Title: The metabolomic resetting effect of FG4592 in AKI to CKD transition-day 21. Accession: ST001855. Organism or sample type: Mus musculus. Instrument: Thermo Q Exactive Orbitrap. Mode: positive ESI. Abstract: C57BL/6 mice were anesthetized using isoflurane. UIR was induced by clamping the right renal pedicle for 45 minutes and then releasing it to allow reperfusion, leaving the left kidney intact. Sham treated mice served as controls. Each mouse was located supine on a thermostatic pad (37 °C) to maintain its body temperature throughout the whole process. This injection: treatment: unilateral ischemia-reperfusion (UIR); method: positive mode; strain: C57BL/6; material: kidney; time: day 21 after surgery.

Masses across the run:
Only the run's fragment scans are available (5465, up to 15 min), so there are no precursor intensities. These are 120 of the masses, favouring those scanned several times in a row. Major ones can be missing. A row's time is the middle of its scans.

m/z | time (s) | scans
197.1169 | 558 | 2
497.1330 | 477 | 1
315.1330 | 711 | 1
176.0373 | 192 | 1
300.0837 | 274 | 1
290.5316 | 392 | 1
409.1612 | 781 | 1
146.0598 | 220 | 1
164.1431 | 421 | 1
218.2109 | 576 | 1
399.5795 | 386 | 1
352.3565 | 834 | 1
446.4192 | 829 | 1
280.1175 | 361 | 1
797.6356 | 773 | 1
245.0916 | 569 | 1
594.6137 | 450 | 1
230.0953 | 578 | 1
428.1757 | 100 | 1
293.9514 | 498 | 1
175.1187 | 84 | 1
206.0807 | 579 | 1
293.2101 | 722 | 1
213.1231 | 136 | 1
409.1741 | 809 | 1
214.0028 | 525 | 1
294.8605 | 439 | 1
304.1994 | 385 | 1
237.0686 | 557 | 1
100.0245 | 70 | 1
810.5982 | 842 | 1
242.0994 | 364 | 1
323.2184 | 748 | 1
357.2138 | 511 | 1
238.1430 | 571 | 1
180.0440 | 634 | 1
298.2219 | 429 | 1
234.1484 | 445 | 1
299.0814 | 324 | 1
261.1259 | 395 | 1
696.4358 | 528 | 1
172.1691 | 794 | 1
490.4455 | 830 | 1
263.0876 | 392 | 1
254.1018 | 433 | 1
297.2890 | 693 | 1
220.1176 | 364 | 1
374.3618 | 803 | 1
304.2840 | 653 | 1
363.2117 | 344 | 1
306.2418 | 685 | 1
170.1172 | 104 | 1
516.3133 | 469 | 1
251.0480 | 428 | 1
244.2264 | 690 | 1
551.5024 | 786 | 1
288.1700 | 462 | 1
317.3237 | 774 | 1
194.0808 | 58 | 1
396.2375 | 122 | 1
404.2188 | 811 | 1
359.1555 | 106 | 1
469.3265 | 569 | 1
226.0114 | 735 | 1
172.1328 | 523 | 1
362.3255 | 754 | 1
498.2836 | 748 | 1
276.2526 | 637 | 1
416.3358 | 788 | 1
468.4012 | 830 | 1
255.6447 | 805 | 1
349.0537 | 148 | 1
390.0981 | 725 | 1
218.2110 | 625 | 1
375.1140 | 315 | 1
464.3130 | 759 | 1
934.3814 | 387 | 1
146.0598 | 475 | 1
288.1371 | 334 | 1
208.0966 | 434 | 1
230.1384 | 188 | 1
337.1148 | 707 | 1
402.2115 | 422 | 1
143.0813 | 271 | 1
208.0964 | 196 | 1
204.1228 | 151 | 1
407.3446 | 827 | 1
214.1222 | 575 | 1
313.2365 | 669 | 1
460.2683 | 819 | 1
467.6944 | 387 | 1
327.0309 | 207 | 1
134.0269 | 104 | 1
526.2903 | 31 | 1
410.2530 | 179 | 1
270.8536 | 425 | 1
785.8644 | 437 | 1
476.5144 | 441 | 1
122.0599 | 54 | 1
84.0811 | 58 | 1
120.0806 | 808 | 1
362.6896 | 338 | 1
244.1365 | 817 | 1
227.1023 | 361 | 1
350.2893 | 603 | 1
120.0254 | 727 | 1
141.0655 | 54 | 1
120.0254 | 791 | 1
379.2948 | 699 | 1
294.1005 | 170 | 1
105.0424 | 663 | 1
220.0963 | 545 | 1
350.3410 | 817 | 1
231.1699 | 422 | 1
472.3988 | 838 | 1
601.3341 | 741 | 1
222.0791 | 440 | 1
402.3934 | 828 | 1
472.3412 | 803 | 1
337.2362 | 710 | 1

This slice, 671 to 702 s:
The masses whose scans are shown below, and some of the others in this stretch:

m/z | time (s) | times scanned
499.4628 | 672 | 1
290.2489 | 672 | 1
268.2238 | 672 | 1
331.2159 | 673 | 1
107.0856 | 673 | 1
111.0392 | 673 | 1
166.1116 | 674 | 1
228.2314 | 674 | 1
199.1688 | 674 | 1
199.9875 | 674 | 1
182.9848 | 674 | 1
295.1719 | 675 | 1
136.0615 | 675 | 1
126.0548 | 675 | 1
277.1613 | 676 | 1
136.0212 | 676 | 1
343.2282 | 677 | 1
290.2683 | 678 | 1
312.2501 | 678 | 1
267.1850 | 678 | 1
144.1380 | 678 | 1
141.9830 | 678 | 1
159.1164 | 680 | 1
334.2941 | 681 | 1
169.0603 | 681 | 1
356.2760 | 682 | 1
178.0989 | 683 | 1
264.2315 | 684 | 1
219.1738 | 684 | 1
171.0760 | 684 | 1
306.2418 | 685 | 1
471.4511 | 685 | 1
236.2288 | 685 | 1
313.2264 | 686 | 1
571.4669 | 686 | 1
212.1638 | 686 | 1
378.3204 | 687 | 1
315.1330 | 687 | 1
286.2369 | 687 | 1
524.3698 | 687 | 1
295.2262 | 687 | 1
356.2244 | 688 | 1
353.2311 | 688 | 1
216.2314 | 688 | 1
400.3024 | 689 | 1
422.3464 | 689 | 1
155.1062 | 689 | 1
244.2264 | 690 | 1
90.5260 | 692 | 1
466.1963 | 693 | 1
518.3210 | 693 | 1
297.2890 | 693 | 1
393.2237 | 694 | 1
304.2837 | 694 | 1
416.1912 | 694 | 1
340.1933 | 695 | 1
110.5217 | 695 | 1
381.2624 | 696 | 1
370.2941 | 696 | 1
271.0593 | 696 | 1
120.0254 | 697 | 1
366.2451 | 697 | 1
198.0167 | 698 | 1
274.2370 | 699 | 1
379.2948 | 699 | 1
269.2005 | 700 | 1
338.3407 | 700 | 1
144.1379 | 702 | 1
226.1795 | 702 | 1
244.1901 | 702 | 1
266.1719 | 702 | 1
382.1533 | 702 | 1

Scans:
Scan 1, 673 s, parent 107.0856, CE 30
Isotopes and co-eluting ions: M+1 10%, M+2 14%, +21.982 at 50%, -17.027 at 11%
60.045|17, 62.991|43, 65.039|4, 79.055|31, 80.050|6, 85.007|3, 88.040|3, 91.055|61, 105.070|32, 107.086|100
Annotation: Composition C8H11+; not identified further.

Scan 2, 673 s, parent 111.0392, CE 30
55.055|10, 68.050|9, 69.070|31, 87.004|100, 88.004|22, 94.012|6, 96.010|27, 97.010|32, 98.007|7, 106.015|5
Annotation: Formula: undetermined. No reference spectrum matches. The spectrum may be mixed.

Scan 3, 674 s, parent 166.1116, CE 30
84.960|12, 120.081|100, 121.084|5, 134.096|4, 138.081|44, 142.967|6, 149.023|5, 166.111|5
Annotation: Mass differences fit C2H4 to 138.081. Low-mass fragments fit 120.081 C8H10N+. Commonly read as 120.081 (phenylalanine immonium), though other structures fit. Formula: undetermined. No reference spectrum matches. The spectrum may be mixed.

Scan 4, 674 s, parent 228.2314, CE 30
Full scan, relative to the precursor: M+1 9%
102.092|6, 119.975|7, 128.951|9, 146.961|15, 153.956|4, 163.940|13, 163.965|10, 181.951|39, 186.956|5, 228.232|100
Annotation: Reads as inorganic or metal-containing ion. This scan alone may not settle the call. Estimated probability 0.78.

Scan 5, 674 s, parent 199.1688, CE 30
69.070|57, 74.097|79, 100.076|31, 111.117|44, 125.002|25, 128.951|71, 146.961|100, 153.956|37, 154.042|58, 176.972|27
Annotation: Composition C12H23O2+; not identified further. Some main peaks are unassigned, so the spectrum may be mixed. The spectrum may be mixed.

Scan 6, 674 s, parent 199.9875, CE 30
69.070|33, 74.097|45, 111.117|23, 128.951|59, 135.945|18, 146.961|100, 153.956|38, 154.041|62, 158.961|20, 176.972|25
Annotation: Probably not a sample metabolite as such: iron adduct ion, FeC5H8N2O3+. Estimated probability 0.96. The spectrum may be mixed.

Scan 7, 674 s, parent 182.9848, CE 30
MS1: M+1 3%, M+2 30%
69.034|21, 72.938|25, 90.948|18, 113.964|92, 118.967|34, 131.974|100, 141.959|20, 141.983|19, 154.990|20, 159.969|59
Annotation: Reads as inorganic or metal-containing ion. Estimated probability 0.80.

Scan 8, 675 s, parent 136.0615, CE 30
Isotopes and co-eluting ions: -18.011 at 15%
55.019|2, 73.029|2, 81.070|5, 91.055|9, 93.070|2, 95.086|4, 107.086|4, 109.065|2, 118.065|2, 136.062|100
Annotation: Best ion formula, uncertain: C5H6N5+.

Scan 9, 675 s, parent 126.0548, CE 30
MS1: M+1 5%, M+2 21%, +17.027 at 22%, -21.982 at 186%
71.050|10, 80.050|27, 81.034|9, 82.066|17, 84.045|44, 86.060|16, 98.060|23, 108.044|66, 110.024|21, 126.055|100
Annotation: Ion C6H8NO2+, likely [M+H]+ of C6H7NO2; structure open. Estimated probability 0.88.
Assigned peaks: 71.050: C4H7O+; 80.050: C5H6N+; 81.034: C5H5O+; 82.066: C5H8N+; 84.045: C4H6NO+; 98.060: C5H8NO+; 108.044: C6H6NO+; 110.024: C5H4NO2+; 126.055: C6H8NO2+ precursor
Structure candidates for C6H7NO2 [M+H]+, most likely first: 4-Aminocatechol, Nc1ccc(O)c(O)c1, p=13%; 3-aminobenzene-1,2-diol, Nc1cccc(O)c1O, p=3%; 4-aminobenzene-1,3-diol, Nc1ccc(O)cc1O, p=3%; not listed, p=81%

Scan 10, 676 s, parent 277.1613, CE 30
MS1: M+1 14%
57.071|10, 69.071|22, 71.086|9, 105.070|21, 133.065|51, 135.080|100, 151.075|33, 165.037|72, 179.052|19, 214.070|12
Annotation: Best ion formula, uncertain: C17H25OS+. This ion alone may not settle the call. Estimated probability 0.78.
Assigned peaks: 57.071: C4H9+; 69.071: C5H9+; 71.086: C5H11+; 105.070: C8H9+; 133.065: C9H9O+; 135.080: C9H11O+; 165.037: C9H9OS+; 179.052: C10H11OS+

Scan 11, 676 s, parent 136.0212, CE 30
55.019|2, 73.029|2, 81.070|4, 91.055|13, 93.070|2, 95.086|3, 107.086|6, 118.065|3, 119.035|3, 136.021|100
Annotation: Best ion formula, uncertain: C7H6NS+. This spectrum alone may not be enough to confirm it. The spectrum may be mixed.

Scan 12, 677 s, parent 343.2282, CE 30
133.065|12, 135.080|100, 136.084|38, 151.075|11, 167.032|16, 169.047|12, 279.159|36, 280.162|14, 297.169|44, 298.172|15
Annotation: Low-mass fragments fit 135.080 C9H11O+. Formula: undetermined. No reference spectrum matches.

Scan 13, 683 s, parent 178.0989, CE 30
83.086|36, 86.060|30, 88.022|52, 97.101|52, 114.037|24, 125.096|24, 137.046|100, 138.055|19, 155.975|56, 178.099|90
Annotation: Best ion formula, uncertain: C8H17ClNO+. This spectrum alone may not be enough to confirm it. The spectrum may be mixed.

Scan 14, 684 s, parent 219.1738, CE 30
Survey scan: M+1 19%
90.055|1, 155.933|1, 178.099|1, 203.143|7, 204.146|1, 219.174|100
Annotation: Composition C15H23O+; not identified further. Estimated probability 0.90.
Assigned peaks: 203.143: C14H19O+; 219.174: C15H23O+ precursor

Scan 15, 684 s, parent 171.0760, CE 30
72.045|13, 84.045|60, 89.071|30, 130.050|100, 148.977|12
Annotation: [M+H-H2O]+ of C7H12N2O4; best candidate, uncertain: Aceglutamide, CC(=O)NC(CCC(N)=O)C(=O)O. Estimated probability 0.55. The spectrum may be mixed.
Assigned peaks: 72.045: C3H6NO+; 84.045: C4H6NO+; 89.071: C3H9N2O+; 130.050: C5H8NO3+
Structure candidates for C7H12N2O4 [M+H-H2O]+, most likely first: Aceglutamide, CC(=O)NC(CCC(N)=O)C(=O)O, p=55%; not listed, p=45%

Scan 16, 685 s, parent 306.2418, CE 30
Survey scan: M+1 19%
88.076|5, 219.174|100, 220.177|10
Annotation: Composition C19H32NO2+; not identified further. Estimated probability 1.00.
Assigned peaks: 88.076: C4H10NO+; 219.174: C15H23O+

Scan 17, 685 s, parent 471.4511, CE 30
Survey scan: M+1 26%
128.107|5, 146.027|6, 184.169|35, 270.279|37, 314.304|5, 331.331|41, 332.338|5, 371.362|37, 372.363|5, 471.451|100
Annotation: Ion C28H59N2O3+, likely [M+H]+ of C28H58N2O3; structure open.

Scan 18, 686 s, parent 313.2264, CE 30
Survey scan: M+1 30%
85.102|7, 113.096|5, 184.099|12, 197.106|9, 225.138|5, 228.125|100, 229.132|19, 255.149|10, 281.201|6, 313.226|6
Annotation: Ion C20H29N2O+, likely [M+H]+ of C20H28N2O; structure open. Estimated probability 0.95.
Assigned peaks: 85.102: C6H13+; 113.096: C7H13O+; 184.099: C12H12N2+•; 228.125: C14H16N2O+•; 255.149: C16H19N2O+; 281.201: C19H25N2+; 313.226: C20H29N2O+ precursor

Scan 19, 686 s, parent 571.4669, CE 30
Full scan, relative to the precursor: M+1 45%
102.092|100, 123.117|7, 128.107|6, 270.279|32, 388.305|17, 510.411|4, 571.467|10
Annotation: Best ion formula, uncertain: C32H63N2O6+. Estimated probability 0.51.
Assigned peaks: 102.092: C5H12NO+; 123.117: C9H15+; 128.107: C7H14NO+; 270.279: C17H36NO+; 388.305: C21H42NO5+; 571.467: C32H63N2O6+ precursor

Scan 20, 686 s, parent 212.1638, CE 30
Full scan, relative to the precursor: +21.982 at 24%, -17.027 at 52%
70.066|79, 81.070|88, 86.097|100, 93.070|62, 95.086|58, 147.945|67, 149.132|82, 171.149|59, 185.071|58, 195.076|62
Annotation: Composition C12H22NO2+; not identified further. Estimated probability 0.98.
Assigned peaks: 70.066: C4H8N+; 81.070: C6H9+; 86.097: C5H12N+; 93.070: C7H9+; 95.086: C7H11+; 149.132: C11H17+

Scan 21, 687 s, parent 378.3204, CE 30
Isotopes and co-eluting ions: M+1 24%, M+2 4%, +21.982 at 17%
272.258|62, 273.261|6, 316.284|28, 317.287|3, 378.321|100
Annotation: Composition C20H44NO5+; not identified further. Estimated probability 1.00. Likely class: Organonitrogen compounds.
Assigned peaks: 272.258: C16H34NO2+; 316.284: C18H38NO3+; 378.321: C20H44NO5+ precursor

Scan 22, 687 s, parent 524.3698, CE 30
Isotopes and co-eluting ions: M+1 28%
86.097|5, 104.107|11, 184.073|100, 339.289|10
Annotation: Lipid: LPC 18:0 (C26H54NO7P, [M+H]+).
Assigned peaks: 86.097: C5H12N+; 104.107: C5H14NO+; 184.073: C5H15NO4P+; 339.289: C21H39O3+

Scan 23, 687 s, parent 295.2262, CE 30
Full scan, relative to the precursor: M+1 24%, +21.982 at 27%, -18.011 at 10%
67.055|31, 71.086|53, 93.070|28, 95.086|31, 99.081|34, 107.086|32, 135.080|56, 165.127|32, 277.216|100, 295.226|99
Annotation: Ion C18H31O3+, likely [M+H]+ of C18H30O3; structure open. Estimated probability 1.00.
Assigned peaks: 67.055: C5H7+; 71.086: C5H11+; 93.070: C7H9+; 95.086: C7H11+; 99.081: C6H11O+; 107.086: C8H11+; 135.080: C9H11O+; 165.127: C11H17O+; 277.216: C18H29O2+; 295.226: C18H31O3+ precursor

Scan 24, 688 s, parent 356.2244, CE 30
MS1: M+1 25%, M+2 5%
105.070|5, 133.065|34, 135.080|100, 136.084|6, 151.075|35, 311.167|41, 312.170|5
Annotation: Mass differences fit C2H7N to 311.167. Tentative formulas, best first: C19H34NO3S+ 0.83. If right, neutral C19H33NO3S, [M+H]+. If C19H34NO3S+: fragment formulas: 311.167 C17H27O3S+, 151.075 C9H11O2+, 135.080 C9H11O+, 133.065 C9H9O+, 105.070 C8H9+. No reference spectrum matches.

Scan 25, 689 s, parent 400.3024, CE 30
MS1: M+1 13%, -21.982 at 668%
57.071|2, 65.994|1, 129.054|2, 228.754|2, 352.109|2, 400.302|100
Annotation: Tentatively CCCCCCCCCCN(CCOCCO)CCOCCOCCO or a related isomer (C20H43NO5, [M+Na]+). Estimated probability 0.66. Likely class: Organonitrogen compounds. This ion alone may not settle the call.
Assigned peaks: 57.071: C4H9+; 129.054: C6H9O3+; 400.302: C20H43NNaO5+ precursor

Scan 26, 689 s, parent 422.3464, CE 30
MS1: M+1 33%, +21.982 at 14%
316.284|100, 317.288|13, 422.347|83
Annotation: Tentative formulas, best first: C22H48NO6+ 0.77. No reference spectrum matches.

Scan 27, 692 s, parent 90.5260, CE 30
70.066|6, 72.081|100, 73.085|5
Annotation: Formula: undetermined. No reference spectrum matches. The spectrum may be mixed.

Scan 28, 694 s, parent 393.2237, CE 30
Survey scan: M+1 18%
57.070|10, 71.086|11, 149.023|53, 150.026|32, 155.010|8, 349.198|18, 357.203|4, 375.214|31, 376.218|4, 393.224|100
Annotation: Ion C20H34NaO6+, likely [M+Na]+ of C20H34O6; structure open. Estimated probability 0.90.
Assigned peaks: 57.070: C4H9+; 71.086: C5H11+; 149.023: C8H5O3+; 349.198: C18H30NaO5+; 375.214: C20H32NaO5+; 393.224: C20H34NaO6+ precursor

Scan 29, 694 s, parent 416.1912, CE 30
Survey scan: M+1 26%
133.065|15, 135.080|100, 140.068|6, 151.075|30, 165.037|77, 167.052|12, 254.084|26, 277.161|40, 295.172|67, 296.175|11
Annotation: Best ion formula, uncertain: C19H30NO9+. This spectrum alone may not be enough to confirm it. Some main peaks are unassigned, so the spectrum may be mixed.

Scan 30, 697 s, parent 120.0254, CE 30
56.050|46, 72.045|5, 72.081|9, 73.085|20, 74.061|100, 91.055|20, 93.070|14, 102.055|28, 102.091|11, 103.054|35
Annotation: Formula: undetermined. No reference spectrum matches. The spectrum may be mixed.

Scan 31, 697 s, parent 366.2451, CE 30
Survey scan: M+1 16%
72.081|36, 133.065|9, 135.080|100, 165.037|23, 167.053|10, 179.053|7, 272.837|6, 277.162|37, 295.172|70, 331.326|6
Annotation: Tentative formulas, best first: C21H36NO2S+ 0.80. If right, neutral C21H35NO2S, [M+H]+. If C21H36NO2S+: fragment formulas: 295.172 C17H27O2S+, 277.162 C17H25OS+, 179.053 C10H11OS+, 167.053 C9H11OS+, 165.037 C9H9OS+, 135.080 C9H11O+, 133.065 C9H9O+, 72.081 C4H10N+. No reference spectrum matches.

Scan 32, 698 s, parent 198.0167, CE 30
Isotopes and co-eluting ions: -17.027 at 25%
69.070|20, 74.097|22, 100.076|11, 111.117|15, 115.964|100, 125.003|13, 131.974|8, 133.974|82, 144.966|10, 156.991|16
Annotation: Formula: undetermined. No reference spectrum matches.

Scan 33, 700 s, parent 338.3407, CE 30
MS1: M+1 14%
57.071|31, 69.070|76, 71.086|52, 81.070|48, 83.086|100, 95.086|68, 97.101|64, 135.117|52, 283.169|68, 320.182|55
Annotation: Probably FA 22:1 amide, C22H43NO, as [M+H]+. Estimated probability 0.80.
Assigned peaks: 57.071: C4H9+; 69.070: C5H9+; 71.086: C5H11+; 81.070: C6H9+; 83.086: C6H11+; 95.086: C7H11+; 97.101: C7H13+; 135.117: C10H15+

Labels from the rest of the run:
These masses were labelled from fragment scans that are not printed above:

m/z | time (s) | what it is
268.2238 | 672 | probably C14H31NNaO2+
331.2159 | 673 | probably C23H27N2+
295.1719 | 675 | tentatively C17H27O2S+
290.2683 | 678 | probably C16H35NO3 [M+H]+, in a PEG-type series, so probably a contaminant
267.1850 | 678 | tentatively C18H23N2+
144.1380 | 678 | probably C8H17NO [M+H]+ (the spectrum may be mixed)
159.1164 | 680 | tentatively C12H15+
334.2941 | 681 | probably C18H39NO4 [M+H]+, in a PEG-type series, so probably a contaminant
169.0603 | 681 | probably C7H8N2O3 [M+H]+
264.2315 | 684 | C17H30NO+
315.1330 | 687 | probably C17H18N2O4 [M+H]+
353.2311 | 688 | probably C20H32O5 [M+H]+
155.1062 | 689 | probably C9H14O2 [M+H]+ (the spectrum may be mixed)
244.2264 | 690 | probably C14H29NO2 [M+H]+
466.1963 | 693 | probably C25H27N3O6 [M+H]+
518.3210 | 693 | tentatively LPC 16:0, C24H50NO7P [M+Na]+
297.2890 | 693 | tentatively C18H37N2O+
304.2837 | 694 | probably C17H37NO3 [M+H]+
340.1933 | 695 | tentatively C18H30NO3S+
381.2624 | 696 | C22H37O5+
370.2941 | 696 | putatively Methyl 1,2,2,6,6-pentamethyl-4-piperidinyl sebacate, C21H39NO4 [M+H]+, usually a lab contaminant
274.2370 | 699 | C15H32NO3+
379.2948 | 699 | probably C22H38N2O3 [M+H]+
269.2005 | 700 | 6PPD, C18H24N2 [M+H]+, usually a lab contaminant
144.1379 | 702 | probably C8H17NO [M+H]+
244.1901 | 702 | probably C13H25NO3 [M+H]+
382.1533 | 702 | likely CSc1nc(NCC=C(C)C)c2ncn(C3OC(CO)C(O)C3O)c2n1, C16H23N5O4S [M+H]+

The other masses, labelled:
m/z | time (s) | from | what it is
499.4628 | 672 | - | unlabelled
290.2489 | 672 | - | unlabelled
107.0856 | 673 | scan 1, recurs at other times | probably C8H11+ (perhaps background, or a peak's tail)
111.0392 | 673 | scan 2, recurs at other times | unlabelled (perhaps background, or a peak's tail)
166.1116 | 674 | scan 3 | unlabelled
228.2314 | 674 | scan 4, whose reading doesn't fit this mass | unlabelled
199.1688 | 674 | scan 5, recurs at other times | probably C12H23O2+ (the spectrum may be mixed) (perhaps background, or a peak's tail)
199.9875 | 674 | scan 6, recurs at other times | probably an iron adduct ion (perhaps background, or a peak's tail)
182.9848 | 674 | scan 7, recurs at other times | probably an inorganic or metal-containing ion (perhaps background, or a peak's tail)
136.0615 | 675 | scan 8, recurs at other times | tentatively C5H6N5+ (perhaps background, or a peak's tail)
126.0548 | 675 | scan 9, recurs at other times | probably C6H7NO2 [M+H]+ (perhaps background, or a peak's tail)
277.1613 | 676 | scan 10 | tentatively C17H25OS+
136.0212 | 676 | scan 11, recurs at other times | tentatively C7H6NS+ (the spectrum may be mixed) (perhaps background, or a peak's tail)
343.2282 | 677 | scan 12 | unlabelled
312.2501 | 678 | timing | probably [M+Na]+ of the molecule that gives 290.2683 (C16H35NO3), in a PEG-type series, so probably a contaminant
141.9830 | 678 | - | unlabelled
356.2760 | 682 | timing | probably [M+Na]+ of the molecule that gives 334.2941 (C18H39NO4), in a PEG-type series, so probably a contaminant
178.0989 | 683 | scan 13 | tentatively C8H17ClNO+ (the spectrum may be mixed)
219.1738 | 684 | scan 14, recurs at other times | C15H23O+ (perhaps background, or a peak's tail)
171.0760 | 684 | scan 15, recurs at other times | tentatively Aceglutamide, C7H12N2O4 [M+H-H2O]+ (the spectrum may be mixed) (perhaps background, or a peak's tail)
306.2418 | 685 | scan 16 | C19H32NO2+
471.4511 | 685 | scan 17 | probably C28H58N2O3 [M+H]+
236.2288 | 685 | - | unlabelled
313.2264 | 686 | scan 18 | probably C20H28N2O [M+H]+
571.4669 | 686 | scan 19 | tentatively C32H63N2O6+
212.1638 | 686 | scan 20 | C12H22NO2+
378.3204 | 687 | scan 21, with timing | probably [M+H]+ of the molecule that gives 400.3024 (tentatively CCCCCCCCCCN(CCOCCO)CCOCCOCCO or an isomer), usually a lab contaminant
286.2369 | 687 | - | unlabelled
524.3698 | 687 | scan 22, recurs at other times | LPC 18:0, C26H54NO7P [M+H]+ (perhaps background, or a peak's tail)
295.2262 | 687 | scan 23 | probably C18H30O3 [M+H]+
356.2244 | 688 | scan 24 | unlabelled
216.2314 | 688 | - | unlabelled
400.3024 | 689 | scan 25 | tentatively CCCCCCCCCCN(CCOCCO)CCOCCOCCO or an isomer, C20H43NO5 [M+Na]+, usually a lab contaminant
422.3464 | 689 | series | probably a PEG-type polymer or detergent, in a series with steps of C2H4O
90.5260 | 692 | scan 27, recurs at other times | unlabelled (perhaps background, or a peak's tail)
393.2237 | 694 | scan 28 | probably C20H34O6 [M+Na]+
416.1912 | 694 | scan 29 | tentatively C19H30NO9+ (the spectrum may be mixed)
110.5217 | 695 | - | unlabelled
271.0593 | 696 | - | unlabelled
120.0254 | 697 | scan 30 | unlabelled
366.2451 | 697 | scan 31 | unlabelled
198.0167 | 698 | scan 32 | unlabelled
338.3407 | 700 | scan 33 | likely FA 22:1 amide, C22H43NO [M+H]+, usually a lab contaminant
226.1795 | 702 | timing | probably [M+H-H2O]+ of the molecule that gives 244.1901 (C13H25NO3)
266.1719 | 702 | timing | probably [M+Na]+ of the molecule that gives 244.1901 (C13H25NO3)

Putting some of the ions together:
- At 678 s, 2 masses probably come from one molecule, C16H35NO3, in a PEG-type series, so probably a contaminant: 290.2683 [M+H]+ and 312.2501 [M+Na]+.
- At 681 s, 2 masses probably come from one molecule, C18H39NO4, in a PEG-type series, so probably a contaminant: 334.2941 [M+H]+ and 356.2760 [M+Na]+.
- At 689 s, 2 masses probably come from one molecule, tentatively CCCCCCCCCCN(CCOCCO)CCOCCOCCO or an isomer (C20H43NO5), usually a lab contaminant: 400.3024 [M+Na]+ and 378.3204 [M+H]+.
- At 702 s, 3 masses probably come from one molecule, C13H25NO3: 244.1901 [M+H]+, 266.1719 [M+Na]+ and 226.1795 [M+H-H2O]+.